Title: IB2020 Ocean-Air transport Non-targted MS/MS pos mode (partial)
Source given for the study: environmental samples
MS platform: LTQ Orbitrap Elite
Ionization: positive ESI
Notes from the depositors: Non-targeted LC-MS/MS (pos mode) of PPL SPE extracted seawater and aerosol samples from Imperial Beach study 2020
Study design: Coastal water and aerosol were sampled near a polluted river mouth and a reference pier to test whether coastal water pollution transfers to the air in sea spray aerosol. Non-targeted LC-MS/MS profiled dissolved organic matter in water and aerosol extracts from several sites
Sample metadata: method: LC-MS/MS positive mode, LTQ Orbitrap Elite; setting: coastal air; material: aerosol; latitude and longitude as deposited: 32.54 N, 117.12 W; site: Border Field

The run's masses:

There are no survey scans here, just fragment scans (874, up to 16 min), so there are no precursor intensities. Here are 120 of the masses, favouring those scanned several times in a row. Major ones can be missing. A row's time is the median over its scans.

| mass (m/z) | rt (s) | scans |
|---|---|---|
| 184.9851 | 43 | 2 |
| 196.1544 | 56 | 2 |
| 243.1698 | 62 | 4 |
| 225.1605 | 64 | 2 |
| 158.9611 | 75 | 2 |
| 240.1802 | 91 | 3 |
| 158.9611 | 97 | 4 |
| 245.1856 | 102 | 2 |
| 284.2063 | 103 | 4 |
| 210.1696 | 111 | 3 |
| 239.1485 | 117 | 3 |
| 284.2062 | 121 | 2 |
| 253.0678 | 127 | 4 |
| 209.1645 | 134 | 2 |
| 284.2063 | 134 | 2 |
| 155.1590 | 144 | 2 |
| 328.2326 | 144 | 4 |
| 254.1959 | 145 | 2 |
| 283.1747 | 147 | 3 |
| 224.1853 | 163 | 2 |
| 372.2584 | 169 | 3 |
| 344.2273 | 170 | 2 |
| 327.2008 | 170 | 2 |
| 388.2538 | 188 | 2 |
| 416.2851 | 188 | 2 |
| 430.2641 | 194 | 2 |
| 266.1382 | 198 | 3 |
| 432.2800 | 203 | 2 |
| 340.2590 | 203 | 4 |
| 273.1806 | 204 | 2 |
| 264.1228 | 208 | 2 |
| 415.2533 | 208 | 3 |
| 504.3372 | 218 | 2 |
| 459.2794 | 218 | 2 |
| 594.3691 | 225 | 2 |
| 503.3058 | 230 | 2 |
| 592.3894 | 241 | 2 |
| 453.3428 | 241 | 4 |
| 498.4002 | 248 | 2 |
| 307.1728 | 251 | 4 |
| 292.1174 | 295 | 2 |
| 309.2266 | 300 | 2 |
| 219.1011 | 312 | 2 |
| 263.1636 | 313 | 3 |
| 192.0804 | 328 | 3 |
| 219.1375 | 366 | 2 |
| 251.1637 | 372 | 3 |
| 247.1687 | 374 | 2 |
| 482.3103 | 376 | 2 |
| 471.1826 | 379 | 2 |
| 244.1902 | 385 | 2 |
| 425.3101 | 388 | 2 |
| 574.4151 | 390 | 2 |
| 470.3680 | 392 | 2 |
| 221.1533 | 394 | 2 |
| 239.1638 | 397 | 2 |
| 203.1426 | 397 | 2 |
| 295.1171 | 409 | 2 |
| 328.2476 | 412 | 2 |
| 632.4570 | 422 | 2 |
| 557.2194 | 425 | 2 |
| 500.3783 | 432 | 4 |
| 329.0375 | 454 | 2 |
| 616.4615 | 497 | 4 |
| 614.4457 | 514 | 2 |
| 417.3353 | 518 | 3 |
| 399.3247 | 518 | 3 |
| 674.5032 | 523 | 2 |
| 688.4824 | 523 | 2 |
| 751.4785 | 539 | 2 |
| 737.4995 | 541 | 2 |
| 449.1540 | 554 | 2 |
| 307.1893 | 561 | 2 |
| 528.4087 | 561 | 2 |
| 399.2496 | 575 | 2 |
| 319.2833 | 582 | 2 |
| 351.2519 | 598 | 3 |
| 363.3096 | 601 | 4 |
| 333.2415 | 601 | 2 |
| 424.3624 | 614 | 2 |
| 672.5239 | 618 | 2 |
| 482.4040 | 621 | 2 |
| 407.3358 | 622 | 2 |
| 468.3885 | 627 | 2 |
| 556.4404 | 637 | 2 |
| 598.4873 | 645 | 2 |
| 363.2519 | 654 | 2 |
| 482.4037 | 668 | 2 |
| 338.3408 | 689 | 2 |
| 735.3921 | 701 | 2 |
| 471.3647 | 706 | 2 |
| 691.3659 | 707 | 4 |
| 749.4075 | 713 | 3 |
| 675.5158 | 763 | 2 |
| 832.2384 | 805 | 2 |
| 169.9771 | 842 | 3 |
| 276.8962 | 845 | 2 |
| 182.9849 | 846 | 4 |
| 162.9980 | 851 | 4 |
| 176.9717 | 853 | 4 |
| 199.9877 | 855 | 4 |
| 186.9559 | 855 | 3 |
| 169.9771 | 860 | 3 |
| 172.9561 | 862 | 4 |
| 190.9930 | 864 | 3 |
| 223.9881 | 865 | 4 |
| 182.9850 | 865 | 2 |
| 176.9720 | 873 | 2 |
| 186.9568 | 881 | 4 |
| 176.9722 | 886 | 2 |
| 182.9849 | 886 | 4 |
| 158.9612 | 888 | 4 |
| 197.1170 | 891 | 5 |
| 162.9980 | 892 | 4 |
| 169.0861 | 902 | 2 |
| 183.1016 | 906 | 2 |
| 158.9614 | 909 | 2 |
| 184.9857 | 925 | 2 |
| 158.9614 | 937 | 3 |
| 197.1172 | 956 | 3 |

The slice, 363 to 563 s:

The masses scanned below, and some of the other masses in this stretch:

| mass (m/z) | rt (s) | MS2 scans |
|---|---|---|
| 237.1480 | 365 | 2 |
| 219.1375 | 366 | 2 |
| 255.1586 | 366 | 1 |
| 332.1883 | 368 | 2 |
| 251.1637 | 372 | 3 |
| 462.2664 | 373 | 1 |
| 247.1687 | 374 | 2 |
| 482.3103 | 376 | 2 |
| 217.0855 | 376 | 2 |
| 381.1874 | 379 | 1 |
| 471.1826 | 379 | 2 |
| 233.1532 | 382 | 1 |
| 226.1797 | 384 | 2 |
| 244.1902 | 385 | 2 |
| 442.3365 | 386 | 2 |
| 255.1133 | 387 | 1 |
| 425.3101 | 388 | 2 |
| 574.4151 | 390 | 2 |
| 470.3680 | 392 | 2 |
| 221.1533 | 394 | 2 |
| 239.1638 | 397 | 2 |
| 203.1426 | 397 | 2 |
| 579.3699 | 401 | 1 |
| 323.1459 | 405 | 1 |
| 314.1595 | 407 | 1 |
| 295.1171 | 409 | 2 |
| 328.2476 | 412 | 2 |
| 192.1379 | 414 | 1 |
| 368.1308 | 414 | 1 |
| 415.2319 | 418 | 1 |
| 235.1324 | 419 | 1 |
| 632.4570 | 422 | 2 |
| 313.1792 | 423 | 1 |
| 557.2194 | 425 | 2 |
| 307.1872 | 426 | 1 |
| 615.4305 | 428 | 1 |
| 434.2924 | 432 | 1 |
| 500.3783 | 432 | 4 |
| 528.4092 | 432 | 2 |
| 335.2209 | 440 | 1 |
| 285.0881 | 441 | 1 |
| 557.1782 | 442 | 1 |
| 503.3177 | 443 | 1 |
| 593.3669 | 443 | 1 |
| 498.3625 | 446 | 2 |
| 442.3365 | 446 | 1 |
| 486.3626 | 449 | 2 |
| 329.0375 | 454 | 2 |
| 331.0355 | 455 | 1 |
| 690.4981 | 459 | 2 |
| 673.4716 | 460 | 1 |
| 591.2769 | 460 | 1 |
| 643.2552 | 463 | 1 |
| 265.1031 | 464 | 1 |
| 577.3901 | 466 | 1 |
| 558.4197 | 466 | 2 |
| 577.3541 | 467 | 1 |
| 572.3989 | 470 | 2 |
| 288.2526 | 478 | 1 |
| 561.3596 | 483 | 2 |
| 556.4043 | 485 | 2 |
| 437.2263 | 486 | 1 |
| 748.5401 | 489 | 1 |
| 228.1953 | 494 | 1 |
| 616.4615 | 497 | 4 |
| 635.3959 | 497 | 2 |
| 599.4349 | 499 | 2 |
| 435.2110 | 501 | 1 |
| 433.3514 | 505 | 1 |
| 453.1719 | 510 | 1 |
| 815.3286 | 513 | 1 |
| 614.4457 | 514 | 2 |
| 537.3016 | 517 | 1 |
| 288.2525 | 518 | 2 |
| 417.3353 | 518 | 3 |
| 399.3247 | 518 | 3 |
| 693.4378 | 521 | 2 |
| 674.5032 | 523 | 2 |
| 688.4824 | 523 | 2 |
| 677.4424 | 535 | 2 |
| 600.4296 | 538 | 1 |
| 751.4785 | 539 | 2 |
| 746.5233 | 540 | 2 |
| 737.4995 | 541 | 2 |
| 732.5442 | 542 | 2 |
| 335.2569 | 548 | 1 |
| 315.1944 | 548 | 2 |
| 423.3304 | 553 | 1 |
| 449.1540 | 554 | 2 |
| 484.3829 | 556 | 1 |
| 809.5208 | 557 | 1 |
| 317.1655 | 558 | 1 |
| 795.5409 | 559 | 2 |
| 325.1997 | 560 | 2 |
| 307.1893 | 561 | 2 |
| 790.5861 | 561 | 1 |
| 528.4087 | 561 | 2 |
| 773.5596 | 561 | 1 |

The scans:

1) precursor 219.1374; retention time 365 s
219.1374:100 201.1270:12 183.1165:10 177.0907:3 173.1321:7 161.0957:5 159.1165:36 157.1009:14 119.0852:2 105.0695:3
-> The ion is C14H19O2+.
Annotated peaks:
105.0695 C8H9+
119.0852 C9H11+
157.1009 C12H13+ (loss of C2H6O2)
159.1165 C12H15+ (loss of C2H4O2)
161.0957 C11H13O+ (loss of C3H6O)
173.1321 C13H17+ (loss of CH2O2)
177.0907 C11H13O2+ (loss of C3H6)
183.1165 C14H15+ (loss of 2 H2O)
201.1270 C14H17O+ (loss of H2O)
219.1374 C14H19O2+ (precursor)

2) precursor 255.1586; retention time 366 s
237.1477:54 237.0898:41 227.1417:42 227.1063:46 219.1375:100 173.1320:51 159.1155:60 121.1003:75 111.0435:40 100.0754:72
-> The ion is C14H23O4+.
Candidates for C14H22O4 [M+H]+, with the chance of each:
20% CC(C)C1CCC(CO)=CC1C=C(CO)C(=O)O
3% CC1CC2OC(=O)CC2CC2(CO)C(O)CCC12
77% other
Annotated peaks:
111.0435 C6H7O2+
121.1003 C9H13+
159.1155 C12H15+
173.1320 C13H17+
219.1375 C14H19O2+ (loss of 2 H2O)
237.1477 C14H21O3+ (loss of H2O)

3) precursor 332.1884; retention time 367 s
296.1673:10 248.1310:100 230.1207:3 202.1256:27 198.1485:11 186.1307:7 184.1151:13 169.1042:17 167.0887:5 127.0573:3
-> C16H30NO4S+; most likely C16H29NO4S as [M+H]+. No structure assigned.
Annotated peaks:
167.0887 C10H15S+
169.1042 C10H17S+
184.1151 C10H18NS+
186.1307 C10H20NS+
198.1485 C11H20NO2+
202.1256 C10H20NOS+
248.1310 C11H22NO3S+ (loss of C5H8O)
296.1673 C16H26NO2S+ (loss of 2 H2O)

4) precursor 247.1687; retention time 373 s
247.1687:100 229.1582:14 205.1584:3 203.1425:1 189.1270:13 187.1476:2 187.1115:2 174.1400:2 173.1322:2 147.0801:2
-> The ion is C16H23O2+.
Annotated peaks:
147.0801 C10H11O+
173.1322 C13H17+ (loss of C3H6O2)
174.1400 C13H18+•
187.1115 C13H15O+ (loss of C3H8O)
187.1476 C14H19+ (loss of C2H4O2)
189.1270 C13H17O+ (loss of C3H6O)
203.1425 C14H19O+ (loss of C2H4O)
205.1584 C14H21O+ (loss of C2H2O)
229.1582 C16H21O+ (loss of H2O)
247.1687 C16H23O2+ (precursor)

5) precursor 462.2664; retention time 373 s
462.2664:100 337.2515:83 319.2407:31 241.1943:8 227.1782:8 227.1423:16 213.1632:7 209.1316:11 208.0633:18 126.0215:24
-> Level 3: related to the [M+H-2H2O]+ ion of Taurodeoxycholic acid, CC(CCC(=O)NCCS(=O)(=O)O)C1CCC2C3CCC4CC(O)CCC4(C)C3CC(O)C12C, with -H2 (-2.0157 Da). That gives C26H40NO4S+. The link is tentative.
Annotated peaks:
126.0215 C2H8NO3S+
208.0633 C7H14NO4S+
209.1316 C16H17+
213.1632 C16H21+
227.1423 C16H19O+
227.1782 C17H23+
241.1943 C18H25+
319.2407 C24H31+
337.2515 C24H33O+
462.2664 C26H40NO4S+ (precursor)

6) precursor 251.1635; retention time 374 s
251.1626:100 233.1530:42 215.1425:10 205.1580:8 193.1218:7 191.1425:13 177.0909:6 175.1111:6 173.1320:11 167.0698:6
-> C15H23O3+; most likely C15H22O3 as [M+H]+. No structure assigned.
Annotated peaks:
167.0698 C9H11O3+ (loss of C6H12)
173.1320 C13H17+ (loss of C2H6O3)
175.1111 C12H15O+ (loss of C3H8O2)
177.0909 C11H13O2+ (loss of C4H10O)
191.1425 C13H19O+ (loss of C2H4O2)
193.1218 C12H17O2+ (loss of C3H6O)
205.1580 C14H21O+ (loss of CH2O2)
215.1425 C15H19O+ (loss of 2 H2O)
233.1530 C15H21O2+ (loss of H2O)
251.1626 C15H23O3+ (precursor)

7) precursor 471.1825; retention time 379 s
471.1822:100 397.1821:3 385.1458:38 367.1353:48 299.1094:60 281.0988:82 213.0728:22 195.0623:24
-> Likely CC(O)CC(=O)OC(C)CC(=O)OC(C)CC(=O)OC(C)CC(=O)OC(C)CC(=O)O (C20H32O11, [M+Na]+).
Candidates for C20H32O11 [M+Na]+, with the chance of each:
78% CC(O)CC(=O)OC(C)CC(=O)OC(C)CC(=O)OC(C)CC(=O)OC(C)CC(=O)O
22% other
Annotated peaks:
195.0623 C8H12NaO4+
213.0728 C8H14NaO5+
281.0988 C12H18NaO6+
299.1094 C12H20NaO7+
367.1353 C16H24NaO8+
385.1458 C16H26NaO9+ (loss of C4H6O2)
471.1822 C20H32NaO11+ (precursor)

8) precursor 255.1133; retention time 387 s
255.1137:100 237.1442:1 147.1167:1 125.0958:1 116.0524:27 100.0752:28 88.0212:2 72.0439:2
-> [M+Na]+ of C10H20N2O2S; best candidate, uncertain: diethylcarbamothioyl N,N-diethylcarbamate, CCN(CC)C(=O)OC(=S)N(CC)CC.
Annotated peaks:
72.0439 C3H6NO+
88.0212 C3H6NS+
100.0752 C5H10NO+
116.0524 C5H10NS+
255.1137 C10H20N2NaO2S+ (precursor)

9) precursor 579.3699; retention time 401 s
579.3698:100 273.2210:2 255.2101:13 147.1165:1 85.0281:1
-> C27H56NaO11+; most likely C27H56O11 as [M+Na]+. No structure assigned. This ion alone may not settle the call.
Annotated peaks:
85.0281 C4H5O2+
147.1165 C11H15+
255.2101 C19H27+
273.2210 C19H29O+
579.3698 C27H56NaO11+ (precursor)

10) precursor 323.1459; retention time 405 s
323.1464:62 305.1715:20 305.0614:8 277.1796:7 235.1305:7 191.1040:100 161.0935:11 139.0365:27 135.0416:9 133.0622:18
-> C15H24NaO6+; most likely C15H24O6 as [M+Na]+. No structure assigned.
Annotated peaks:
133.0622 C7H10NaO+
135.0416 C6H8NaO2+
139.0365 C5H8NaO3+
161.0935 C9H14NaO+
191.1040 C10H16NaO2+
235.1305 C12H20NaO3+ (loss of C3H4O3)
323.1464 C15H24NaO6+ (precursor)

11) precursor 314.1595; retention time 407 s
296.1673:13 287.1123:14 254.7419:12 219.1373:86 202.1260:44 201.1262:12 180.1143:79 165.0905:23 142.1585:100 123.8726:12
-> Candidate ion formulas, none certain: C15H24NO6+, score 0.58. If C15H24NO6+: assigned ions: 219.1373 C14H19O2+, 201.1262 C14H17O+, 165.0905 C10H13O2+, 142.1585 C9H20N+.

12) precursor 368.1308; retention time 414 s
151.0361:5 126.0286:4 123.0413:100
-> Candidate ion formulas, none certain: C15H23NNaO8+, score 0.63. If right, neutral C15H23NO8, [M+Na]+. If C15H23NNaO8+: fragments: 151.0361 C6H8NaO3+, 123.0413 C5H8NaO2+.

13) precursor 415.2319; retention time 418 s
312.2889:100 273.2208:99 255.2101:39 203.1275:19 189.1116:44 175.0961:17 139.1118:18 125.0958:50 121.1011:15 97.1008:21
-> The ion is C21H35O8+. This scan alone may not settle the call.
Annotated peaks:
97.1008 C7H13+
121.1011 C9H13+
125.0958 C8H13O+
139.1118 C9H15O+
175.0961 C8H15O4+
189.1116 C9H17O4+
203.1275 C10H19O4+
255.2101 C19H27+
273.2208 C19H29O+

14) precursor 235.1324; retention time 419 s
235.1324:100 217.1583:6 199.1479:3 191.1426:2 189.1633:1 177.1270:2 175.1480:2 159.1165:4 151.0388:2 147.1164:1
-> The ion is C14H19O3+.
Annotated peaks:
147.1164 C11H15+ (loss of C3H4O3)
151.0388 C8H7O3+ (loss of C6H12)
159.1165 C12H15+ (loss of C2H4O3)
177.1270 C12H17O+ (loss of C2H2O2)
191.1426 C13H19O+ (loss of CO2)
235.1324 C14H19O3+ (precursor)

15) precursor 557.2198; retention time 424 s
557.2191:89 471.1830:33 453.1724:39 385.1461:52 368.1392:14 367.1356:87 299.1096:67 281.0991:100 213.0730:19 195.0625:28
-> Likely CC(O)CC(=O)OC(C)CC(=O)OC(C)CC(=O)OC(C)CC(=O)OC(C)CC(=O)OC(C)CC(=O)O (C24H38O13, [M+Na]+).
Candidates for C24H38O13 [M+Na]+, with the chance of each:
79% CC(O)CC(=O)OC(C)CC(=O)OC(C)CC(=O)OC(C)CC(=O)OC(C)CC(=O)OC(C)CC(=O)O
21% other
Annotated peaks:
195.0625 C8H12NaO4+
213.0730 C8H14NaO5+
281.0991 C12H18NaO6+
299.1096 C12H20NaO7+
367.1356 C16H24NaO8+
385.1461 C16H26NaO9+
557.2191 C24H38NaO13+ (precursor)

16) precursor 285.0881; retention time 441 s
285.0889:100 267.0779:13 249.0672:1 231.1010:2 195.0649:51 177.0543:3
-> Best ion formula, uncertain: C14H18ClO4+.
Annotated peaks:
177.0543 C10H9O3+
195.0649 C10H11O4+ (loss of C4H7Cl)
267.0779 C14H16ClO3+ (loss of H2O)
285.0889 C14H18ClO4+ (precursor)

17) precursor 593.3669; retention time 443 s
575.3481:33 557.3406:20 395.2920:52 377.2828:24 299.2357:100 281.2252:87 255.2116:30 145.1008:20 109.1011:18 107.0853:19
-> Best ion formula, uncertain: C33H53O9+.
Annotated peaks:
107.0853 C8H11+
109.1011 C8H13+
145.1008 C11H13+
281.2252 C21H29+
299.2357 C21H31O+
395.2920 C27H39O2+

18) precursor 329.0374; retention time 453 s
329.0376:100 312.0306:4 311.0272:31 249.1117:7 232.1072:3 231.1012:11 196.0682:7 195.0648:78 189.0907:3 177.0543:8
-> C14H18BrO4+; most likely C14H17BrO4 as [M+H]+. No structure assigned.
Candidates for C14H17BrO4 [M+H]+, with the chance of each:
43% COc1cc2c(cc1C(C)=O)C(O)C(Br)C(C)(C)O2
57% other
Annotated peaks:
177.0543 C10H9O3+
195.0648 C10H11O4+
231.1012 C14H15O3+
249.1117 C14H17O4+ (loss of HBr)
311.0272 C14H16BrO3+ (loss of H2O)
329.0376 C14H18BrO4+ (precursor)

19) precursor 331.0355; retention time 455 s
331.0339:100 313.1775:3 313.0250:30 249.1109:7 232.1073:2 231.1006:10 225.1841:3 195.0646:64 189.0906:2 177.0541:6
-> Candidate ion formulas, none certain: C16H12O6P+, score 0.34; C17H12ClO5+, score 0.13. Neutral losses: H2O to 313.0250.

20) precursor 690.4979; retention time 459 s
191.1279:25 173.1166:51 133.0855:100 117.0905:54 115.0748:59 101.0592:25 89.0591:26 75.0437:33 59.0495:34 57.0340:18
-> C33H72NO13+; most likely C33H68O13 as [M+NH4]+. No structure assigned.
Annotated peaks:
57.0340 C3H5O+
59.0495 C3H7O+
75.0437 C3H7O2+
89.0591 C4H9O2+
101.0592 C5H9O2+
115.0748 C6H11O2+
117.0905 C6H13O2+
133.0855 C6H13O3+
173.1166 C9H17O3+
191.1279 C9H19O4+

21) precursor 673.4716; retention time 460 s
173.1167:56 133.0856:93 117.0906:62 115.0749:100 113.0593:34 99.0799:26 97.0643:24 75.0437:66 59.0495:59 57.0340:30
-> Comes out with scan 20, and together they fit one molecule, C33H68O13, as [M+NH4]+ there and [M+H]+ here. The ion is then C33H69O13+.
Candidates for C33H68O13 [M+H]+, with the chance of each:
18% CC(COCC(C)OC(C)COCC(C)OC(C)CO)OCC(O)COCC(C)OCC(C)OC(C)COCC(C)OC(C)CO
4% CC(O)COC(C)COC(C)COC(C)COC(C)COC(C)COC(C)COC(C)COC(C)COC(C)COCC(O)CO (in silico)
4% CC(CO)OCC(C)OCC(C)OCC(C)OCC(C)OCC(C)OCC(C)OCC(C)OCC(C)OCC(C)OCC(O)CO (in silico)
74% other
Annotated peaks:
57.0340 C3H5O+
59.0495 C3H7O+
75.0437 C3H7O2+
97.0643 C6H9O+
99.0799 C6H11O+
113.0593 C6H9O2+
115.0749 C6H11O2+
117.0906 C6H13O2+
133.0856 C6H13O3+
173.1167 C9H17O3+

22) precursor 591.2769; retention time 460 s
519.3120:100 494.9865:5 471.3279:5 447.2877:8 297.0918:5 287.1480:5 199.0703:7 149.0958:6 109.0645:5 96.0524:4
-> Fragments with one fitting formula: 149.0958 C10H13O+, 109.0645 C7H9O+.

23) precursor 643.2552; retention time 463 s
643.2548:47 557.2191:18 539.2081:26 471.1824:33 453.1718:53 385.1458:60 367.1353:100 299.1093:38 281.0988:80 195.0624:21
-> Likely CC(O)CC(=O)OC(C)CC(=O)OC(C)CC(=O)OC(C)CC(=O)OC(C)CC(=O)OC(C)CC(=O)OC(C)CC(=O)O (C28H44O15, [M+Na]+). Likely class: Carboxylic acids and derivatives.
Candidates for C28H44O15 [M+Na]+, with the chance of each:
80% CC(O)CC(=O)OC(C)CC(=O)OC(C)CC(=O)OC(C)CC(=O)OC(C)CC(=O)OC(C)CC(=O)OC(C)CC(=O)O
20% other
Annotated peaks:
195.0624 C8H12NaO4+
281.0988 C12H18NaO6+
299.1093 C12H20NaO7+
367.1353 C16H24NaO8+
385.1458 C16H26NaO9+
453.1718 C20H30NaO10+
471.1824 C20H32NaO11+
539.2081 C24H36NaO12+
643.2548 C28H44NaO15+ (precursor)

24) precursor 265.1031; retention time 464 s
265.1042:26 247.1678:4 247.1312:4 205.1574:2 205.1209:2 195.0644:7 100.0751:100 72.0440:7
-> Candidate ion formulas, none certain: C10H21N2O2S2+, score 0.39. Fragments with one fitting formula: 100.0751 C5H10NO+, 72.0440 C3H6NO+.

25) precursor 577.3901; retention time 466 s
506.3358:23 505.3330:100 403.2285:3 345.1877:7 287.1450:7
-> Candidate ion formulas, none certain: C28H58NaO10+, score 0.09.

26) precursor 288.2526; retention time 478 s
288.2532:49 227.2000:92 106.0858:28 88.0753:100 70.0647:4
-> [M+H]+ of C16H33NO3; a weak lead is Lauryl diethanolamide, CCCCCCCCCCCC(=O)N(CCO)CCO or something close to it. Likely class: Fatty Acyls.
Annotated peaks:
88.0753 C4H10NO+
106.0858 C4H12NO2+
227.2000 C14H27O2+ (loss of C2H7NO)
288.2532 C16H34NO3+ (precursor)

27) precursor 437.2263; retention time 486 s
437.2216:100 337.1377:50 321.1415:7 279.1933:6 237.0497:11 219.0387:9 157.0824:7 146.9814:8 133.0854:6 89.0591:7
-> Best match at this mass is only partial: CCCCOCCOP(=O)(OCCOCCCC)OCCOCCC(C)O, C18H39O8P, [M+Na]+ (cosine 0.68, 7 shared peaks). Fragments with one fitting formula: 133.0854 C6H13O3+, 89.0591 C4H9O2+.

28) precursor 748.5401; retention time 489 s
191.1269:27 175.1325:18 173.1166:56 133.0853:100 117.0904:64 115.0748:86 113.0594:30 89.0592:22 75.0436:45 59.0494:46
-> C36H78NO14+; most likely C36H74O14 as [M+NH4]+. No structure assigned.
Candidates for C36H74O14 [M+NH4]+, with the chance of each:
4% CC(O)COC(C)COC(C)COC(C)COC(C)COC(C)COC(C)COC(C)COC(C)COC(C)COC(C)COCC(O)CO (in silico)
3% OCCCOCCCOCCCOCCCOCC(COCCCOCCCOCCCOCCCO)OCCCOCCCOCCCO
3% CC(O)COC(C)COC(C)COC(C)COC(C)COC(C)COC(C)COC(C)COC(C)COC(C)COC(C)COC(CO)CO (in silico)
90% other
Annotated peaks:
59.0494 C3H7O+
75.0436 C3H7O2+
89.0592 C4H9O2+
113.0594 C6H9O2+
115.0748 C6H11O2+
117.0904 C6H13O2+
133.0853 C6H13O3+
173.1166 C9H17O3+
175.1325 C9H19O3+
191.1269 C9H19O4+

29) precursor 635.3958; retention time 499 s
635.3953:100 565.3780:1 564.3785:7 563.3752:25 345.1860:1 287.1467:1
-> C30H60NaO12+; most likely C30H60O12 as [M+Na]+. No structure assigned. This ion alone may not settle the call.

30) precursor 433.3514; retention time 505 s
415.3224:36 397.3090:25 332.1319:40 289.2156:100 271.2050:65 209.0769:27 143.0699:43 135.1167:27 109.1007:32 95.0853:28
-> Fragments with one fitting formula: 143.0699 C7H11O3+, 135.1167 C10H15+, 109.1007 C8H13+, 95.0853 C7H11+.

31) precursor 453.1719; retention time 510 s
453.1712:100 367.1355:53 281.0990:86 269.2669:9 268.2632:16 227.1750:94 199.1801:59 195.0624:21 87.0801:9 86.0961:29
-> Fragments with one fitting formula: 87.0801 C5H11O+, 86.0961 C5H12N+.

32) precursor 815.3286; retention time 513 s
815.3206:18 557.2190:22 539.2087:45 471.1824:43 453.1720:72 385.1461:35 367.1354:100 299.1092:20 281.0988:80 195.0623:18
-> Likely CC(O)CC(=O)OC(C)CC(=O)OC(C)CC(=O)OC(C)CC(=O)OC(C)CC(=O)OC(C)CC(=O)OC(C)CC(=O)OC(C)CC(=O)OC(C)CC(=O)O (C36H56O19, [M+Na]+). Likely class: Carboxylic acids and derivatives.
Candidates for C36H56O19 [M+Na]+, with the chance of each:
79% CC(O)CC(=O)OC(C)CC(=O)OC(C)CC(=O)OC(C)CC(=O)OC(C)CC(=O)OC(C)CC(=O)OC(C)CC(=O)OC(C)CC(=O)OC(C)CC(=O)O
21% other
Annotated peaks:
195.0623 C8H12NaO4+
281.0988 C12H18NaO6+
299.1092 C12H20NaO7+
367.1354 C16H24NaO8+
385.1461 C16H26NaO9+
453.1720 C20H30NaO10+
471.1824 C20H32NaO11+
815.3206 C36H56NaO19+ (precursor)

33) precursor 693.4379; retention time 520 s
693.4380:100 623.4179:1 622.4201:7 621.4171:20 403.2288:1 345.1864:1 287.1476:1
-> C33H66NaO13+; most likely C33H66O13 as [M+Na]+. No structure assigned. This ion alone may not settle the call.
Annotated peaks:
345.1864 C15H30NaO7+
403.2288 C18H36NaO8+
693.4380 C33H66NaO13+ (precursor)

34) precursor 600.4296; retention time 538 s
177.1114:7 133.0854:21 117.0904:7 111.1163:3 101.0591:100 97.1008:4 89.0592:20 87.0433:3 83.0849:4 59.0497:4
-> C29H62NO11+; most likely C29H58O11 as [M+NH4]+. No structure assigned.
Annotated peaks:
89.0592 C4H9O2+
101.0591 C5H9O2+
117.0904 C6H13O2+
133.0854 C6H13O3+
177.1114 C8H17O4+

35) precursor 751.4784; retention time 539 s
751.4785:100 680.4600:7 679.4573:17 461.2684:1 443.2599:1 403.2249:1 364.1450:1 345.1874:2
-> Best ion formula, uncertain: C36H72NaO14+. This ion alone may not settle the call.
Annotated peaks:
345.1874 C15H30NaO7+
403.2249 C27H31O3+
443.2599 C21H40NaO8+
679.4573 C33H68NaO12+ (loss of C3H4O2)
751.4785 C36H72NaO14+ (precursor)

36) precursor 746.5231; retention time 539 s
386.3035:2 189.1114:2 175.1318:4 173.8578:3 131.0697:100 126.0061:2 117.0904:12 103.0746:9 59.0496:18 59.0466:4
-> C36H76NO14+; most likely C36H72O14 as [M+NH4]+. No structure assigned.
Candidates for C36H72O14 [M+NH4]+, with the chance of each:
10% CC(O)COC(C)COC(C)COC(C)COC(C)COC(C)COC(C)COC(C)COC(C)COC(C)COC(C)COC(C)C(=O)O (in silico)
5% CC(O)COC(C)COC(C)COC(C)COC(C)COC(C)COC(C)COC(C)COC(C)COC(C)COC(C)COCCC(=O)O
85% other
Annotated peaks:
59.0496 C3H7O+
103.0746 C5H11O2+
117.0904 C6H13O2+
131.0697 C6H11O3+
175.1318 C9H19O3+

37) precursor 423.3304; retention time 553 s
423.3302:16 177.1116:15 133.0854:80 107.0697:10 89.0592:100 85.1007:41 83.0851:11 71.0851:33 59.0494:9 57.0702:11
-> [M+H]+ of C22H46O7; a weak lead is CCCCCCCCCCOCCOCCOCCOCCOCCOCCO or something close to it.
Annotated peaks:
57.0702 C4H9+
59.0494 C3H7O+
71.0851 C5H11+
83.0851 C6H11+
85.1007 C6H13+
89.0592 C4H9O2+
107.0697 C4H11O3+
133.0854 C6H13O3+
177.1116 C8H17O4+
423.3302 C22H47O7+ (precursor)

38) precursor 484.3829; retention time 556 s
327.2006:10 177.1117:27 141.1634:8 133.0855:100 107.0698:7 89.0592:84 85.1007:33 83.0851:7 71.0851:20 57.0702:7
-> [M+NH4]+ of C24H50O8; a weak lead is CCCCCCCCCCOCCOCCOCCOCCOCCOCCOCCO or something close to it. Likely class: Organooxygen compounds.
Annotated peaks:
57.0702 C4H9+
71.0851 C5H11+
83.0851 C6H11+
85.1007 C6H13+
89.0592 C4H9O2+
107.0698 C4H11O3+
133.0855 C6H13O3+
141.1634 C10H21+
177.1117 C8H17O4+
327.2006 C14H31O8+

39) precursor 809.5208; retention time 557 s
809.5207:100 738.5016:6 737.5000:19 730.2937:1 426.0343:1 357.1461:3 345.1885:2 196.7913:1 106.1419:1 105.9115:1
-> Best ion formula, uncertain: C39H78NaO15+. This ion alone may not settle the call.

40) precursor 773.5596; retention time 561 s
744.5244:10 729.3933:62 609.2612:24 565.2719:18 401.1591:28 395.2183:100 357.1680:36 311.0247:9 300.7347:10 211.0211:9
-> Best ion formula, uncertain: C39H81O14+. This scan alone may not settle the call.

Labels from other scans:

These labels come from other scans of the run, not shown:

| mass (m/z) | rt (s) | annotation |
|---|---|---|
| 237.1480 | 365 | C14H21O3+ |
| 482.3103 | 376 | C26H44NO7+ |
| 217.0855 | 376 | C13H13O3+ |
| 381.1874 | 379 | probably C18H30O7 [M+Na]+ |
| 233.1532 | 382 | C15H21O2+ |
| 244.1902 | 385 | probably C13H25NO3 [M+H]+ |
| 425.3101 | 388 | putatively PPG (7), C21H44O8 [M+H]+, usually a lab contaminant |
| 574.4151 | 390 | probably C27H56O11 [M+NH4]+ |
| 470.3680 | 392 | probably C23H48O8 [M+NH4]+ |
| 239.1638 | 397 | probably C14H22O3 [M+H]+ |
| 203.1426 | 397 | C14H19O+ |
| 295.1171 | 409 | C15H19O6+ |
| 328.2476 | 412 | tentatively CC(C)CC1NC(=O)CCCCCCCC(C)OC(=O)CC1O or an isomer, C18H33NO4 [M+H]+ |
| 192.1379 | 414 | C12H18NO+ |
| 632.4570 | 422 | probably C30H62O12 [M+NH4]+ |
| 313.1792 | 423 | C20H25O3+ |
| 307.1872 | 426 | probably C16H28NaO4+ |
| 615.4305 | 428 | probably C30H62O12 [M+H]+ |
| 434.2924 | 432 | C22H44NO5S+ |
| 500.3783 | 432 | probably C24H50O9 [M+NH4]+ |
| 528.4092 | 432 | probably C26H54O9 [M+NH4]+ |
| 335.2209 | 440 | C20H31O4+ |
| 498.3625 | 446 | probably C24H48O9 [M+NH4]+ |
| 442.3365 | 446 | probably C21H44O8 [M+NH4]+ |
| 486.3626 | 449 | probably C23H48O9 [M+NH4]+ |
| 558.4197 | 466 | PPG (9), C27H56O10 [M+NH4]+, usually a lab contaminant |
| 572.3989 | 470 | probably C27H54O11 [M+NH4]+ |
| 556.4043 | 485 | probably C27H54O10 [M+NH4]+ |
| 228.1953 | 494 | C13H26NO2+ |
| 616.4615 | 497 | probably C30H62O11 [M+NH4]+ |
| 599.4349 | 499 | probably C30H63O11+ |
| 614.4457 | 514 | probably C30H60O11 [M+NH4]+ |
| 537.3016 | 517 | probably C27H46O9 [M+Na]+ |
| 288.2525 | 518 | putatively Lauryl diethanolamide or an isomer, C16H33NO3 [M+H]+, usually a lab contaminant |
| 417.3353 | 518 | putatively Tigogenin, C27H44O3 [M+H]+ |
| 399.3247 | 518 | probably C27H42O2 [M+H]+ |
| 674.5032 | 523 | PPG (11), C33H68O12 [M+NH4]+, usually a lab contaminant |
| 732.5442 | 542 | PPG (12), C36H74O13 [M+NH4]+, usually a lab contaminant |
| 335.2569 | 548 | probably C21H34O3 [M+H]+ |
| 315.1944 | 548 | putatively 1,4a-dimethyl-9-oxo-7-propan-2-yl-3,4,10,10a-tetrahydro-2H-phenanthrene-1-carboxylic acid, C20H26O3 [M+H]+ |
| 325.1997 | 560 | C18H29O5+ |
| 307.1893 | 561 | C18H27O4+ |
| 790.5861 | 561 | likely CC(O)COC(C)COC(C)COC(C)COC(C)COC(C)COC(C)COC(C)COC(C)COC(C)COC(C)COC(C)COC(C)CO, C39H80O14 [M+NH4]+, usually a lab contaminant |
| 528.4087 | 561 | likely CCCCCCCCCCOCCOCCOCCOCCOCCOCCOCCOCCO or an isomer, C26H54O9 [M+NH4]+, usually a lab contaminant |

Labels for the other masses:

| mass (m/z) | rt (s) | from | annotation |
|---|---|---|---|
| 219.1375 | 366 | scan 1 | C14H19O2+ |
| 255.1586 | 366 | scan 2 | C14H23O4+ |
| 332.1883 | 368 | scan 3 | probably C16H29NO4S [M+H]+ |
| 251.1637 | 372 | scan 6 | probably C15H22O3 [M+H]+ |
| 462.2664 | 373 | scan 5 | C26H40NO4S+ |
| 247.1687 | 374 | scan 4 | C16H23O2+ |
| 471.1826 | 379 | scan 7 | likely CC(O)CC(=O)OC(C)CC(=O)OC(C)CC(=O)OC(C)CC(=O)OC(C)CC(=O)O, C20H32O11 [M+Na]+ |
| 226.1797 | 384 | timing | probably [M+H-H2O]+ of the molecule that gives 244.1902 (C13H25NO3) |
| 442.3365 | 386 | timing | probably [M+NH4]+ of the molecule that gives 425.3101 (putatively PPG (7)), usually a lab contaminant |
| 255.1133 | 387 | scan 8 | tentatively diethylcarbamothioyl N,N-diethylcarbamate, C10H20N2O2S [M+Na]+ |
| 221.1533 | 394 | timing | probably [M+H-H2O]+ of the molecule that gives 239.1638 (C14H22O3) |
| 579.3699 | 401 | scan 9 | probably C27H56O11 [M+Na]+ |
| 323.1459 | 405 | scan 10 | probably C15H24O6 [M+Na]+ |
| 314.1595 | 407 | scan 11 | unassigned |
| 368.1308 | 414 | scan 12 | unassigned |
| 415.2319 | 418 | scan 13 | probably C21H35O8+ |
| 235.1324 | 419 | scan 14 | C14H19O3+ |
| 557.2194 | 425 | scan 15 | likely CC(O)CC(=O)OC(C)CC(=O)OC(C)CC(=O)OC(C)CC(=O)OC(C)CC(=O)OC(C)CC(=O)O, C24H38O13 [M+Na]+, usually a lab contaminant |
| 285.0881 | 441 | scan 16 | tentatively C14H18ClO4+ |
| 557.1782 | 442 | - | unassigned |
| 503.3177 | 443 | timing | probably [M+Na]+ of the molecule that gives 498.3625 (C24H48O9) |
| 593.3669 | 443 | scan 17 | tentatively C33H53O9+ |
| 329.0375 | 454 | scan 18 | probably C14H17BrO4 [M+H]+ |
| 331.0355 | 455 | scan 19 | unassigned |
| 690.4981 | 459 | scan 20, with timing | probably [M+NH4]+ of the molecule that gives 673.4716 (C33H68O13) |
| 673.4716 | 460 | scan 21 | probably C33H68O13 [M+H]+ |
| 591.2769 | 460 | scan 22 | unassigned |
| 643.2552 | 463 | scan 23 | likely CC(O)CC(=O)OC(C)CC(=O)OC(C)CC(=O)OC(C)CC(=O)OC(C)CC(=O)OC(C)CC(=O)OC(C)CC(=O)O, C28H44O15 [M+Na]+, usually a lab contaminant |
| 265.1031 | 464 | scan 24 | unassigned |
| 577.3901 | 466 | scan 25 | unassigned |
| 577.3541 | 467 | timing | probably [M+Na]+ of the molecule that gives 572.3989 (C27H54O11) |
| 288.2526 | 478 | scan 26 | tentatively Lauryl diethanolamide or an isomer, C16H33NO3 [M+H]+, usually a lab contaminant |
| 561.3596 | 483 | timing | probably [M+Na]+ of the molecule that gives 556.4043 (C27H54O10) |
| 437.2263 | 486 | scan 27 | unassigned |
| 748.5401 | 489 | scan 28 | probably C36H74O14 [M+NH4]+ |
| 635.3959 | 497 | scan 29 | probably C30H60O12 [M+Na]+ |
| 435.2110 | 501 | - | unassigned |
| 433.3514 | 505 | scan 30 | unassigned |
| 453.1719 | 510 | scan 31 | unassigned |
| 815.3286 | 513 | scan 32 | likely CC(O)CC(=O)OC(C)CC(=O)OC(C)CC(=O)OC(C)CC(=O)OC(C)CC(=O)OC(C)CC(=O)OC(C)CC(=O)OC(C)CC(=O)OC(C)CC(=O)O, C36H56O19 [M+Na]+, usually a lab contaminant |
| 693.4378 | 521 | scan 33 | probably C33H66O13 [M+Na]+ |
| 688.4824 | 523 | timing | probably [M+NH4]+ of the molecule that gives 693.4378 (C33H66O13) |
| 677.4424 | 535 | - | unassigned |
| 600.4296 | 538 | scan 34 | probably C29H58O11 [M+NH4]+ |
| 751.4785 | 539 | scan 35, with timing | probably [M+Na]+ of the molecule that gives 746.5233 (C36H72O14) |
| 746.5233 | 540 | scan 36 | probably C36H72O14 [M+NH4]+ |
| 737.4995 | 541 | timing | probably [M+Na]+ of the molecule that gives 732.5442 (PPG (12)), usually a lab contaminant |
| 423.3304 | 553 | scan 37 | tentatively CCCCCCCCCCOCCOCCOCCOCCOCCOCCO or an isomer, C22H46O7 [M+H]+, usually a lab contaminant |
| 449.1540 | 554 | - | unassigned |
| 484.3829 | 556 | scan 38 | tentatively CCCCCCCCCCOCCOCCOCCOCCOCCOCCOCCO or an isomer, C24H50O8 [M+NH4]+, usually a lab contaminant |
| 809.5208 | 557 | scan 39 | tentatively C39H78NaO15+ |
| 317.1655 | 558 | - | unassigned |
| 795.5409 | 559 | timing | probably [M+Na]+ of the molecule that gives 790.5861 (C39H80O14), usually a lab contaminant |
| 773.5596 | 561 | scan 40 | tentatively C39H81O14+ |

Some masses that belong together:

- At 385 s, 2 masses probably come from one molecule, C13H25NO3: 244.1902 [M+H]+ and 226.1797 [M+H-H2O]+.
- At 388 s, 2 masses probably come from one molecule, putatively PPG (7) (C21H44O8), usually a lab contaminant: 425.3101 [M+H]+ and 442.3365 [M+NH4]+.
- At 397 s, 2 masses probably come from one molecule, C14H22O3: 239.1638 [M+H]+ and 221.1533 [M+H-H2O]+.
- At 446 s, 2 masses probably come from one molecule, C24H48O9: 498.3625 [M+NH4]+ and 503.3177 [M+Na]+.
- At 460 s, 2 masses probably come from one molecule, C33H68O13: 673.4716 [M+H]+ and 690.4981 [M+NH4]+.
- At 470 s, 2 masses probably come from one molecule, C27H54O11: 572.3989 [M+NH4]+ and 577.3541 [M+Na]+.
- At 485 s, 2 masses probably come from one molecule, C27H54O10: 556.4043 [M+NH4]+ and 561.3596 [M+Na]+.
- At 521 s, 2 masses probably come from one molecule, C33H66O13: 693.4378 [M+Na]+ and 688.4824 [M+NH4]+.
- At 540 s, 2 masses probably come from one molecule, C36H72O14: 746.5233 [M+NH4]+ and 751.4785 [M+Na]+.
- At 542 s, 2 masses probably come from one molecule, PPG (12) (C36H74O13), usually a lab contaminant: 732.5442 [M+NH4]+ and 737.4995 [M+Na]+.
- At 561 s, 2 masses probably come from one molecule, likely CC(O)COC(C)COC(C)COC(C)COC(C)COC(C)COC(C)COC(C)COC(C)COC(C)COC(C)COC(C)COC(C)CO (C39H80O14), usually a lab contaminant: 790.5861 [M+NH4]+ and 795.5409 [M+Na]+.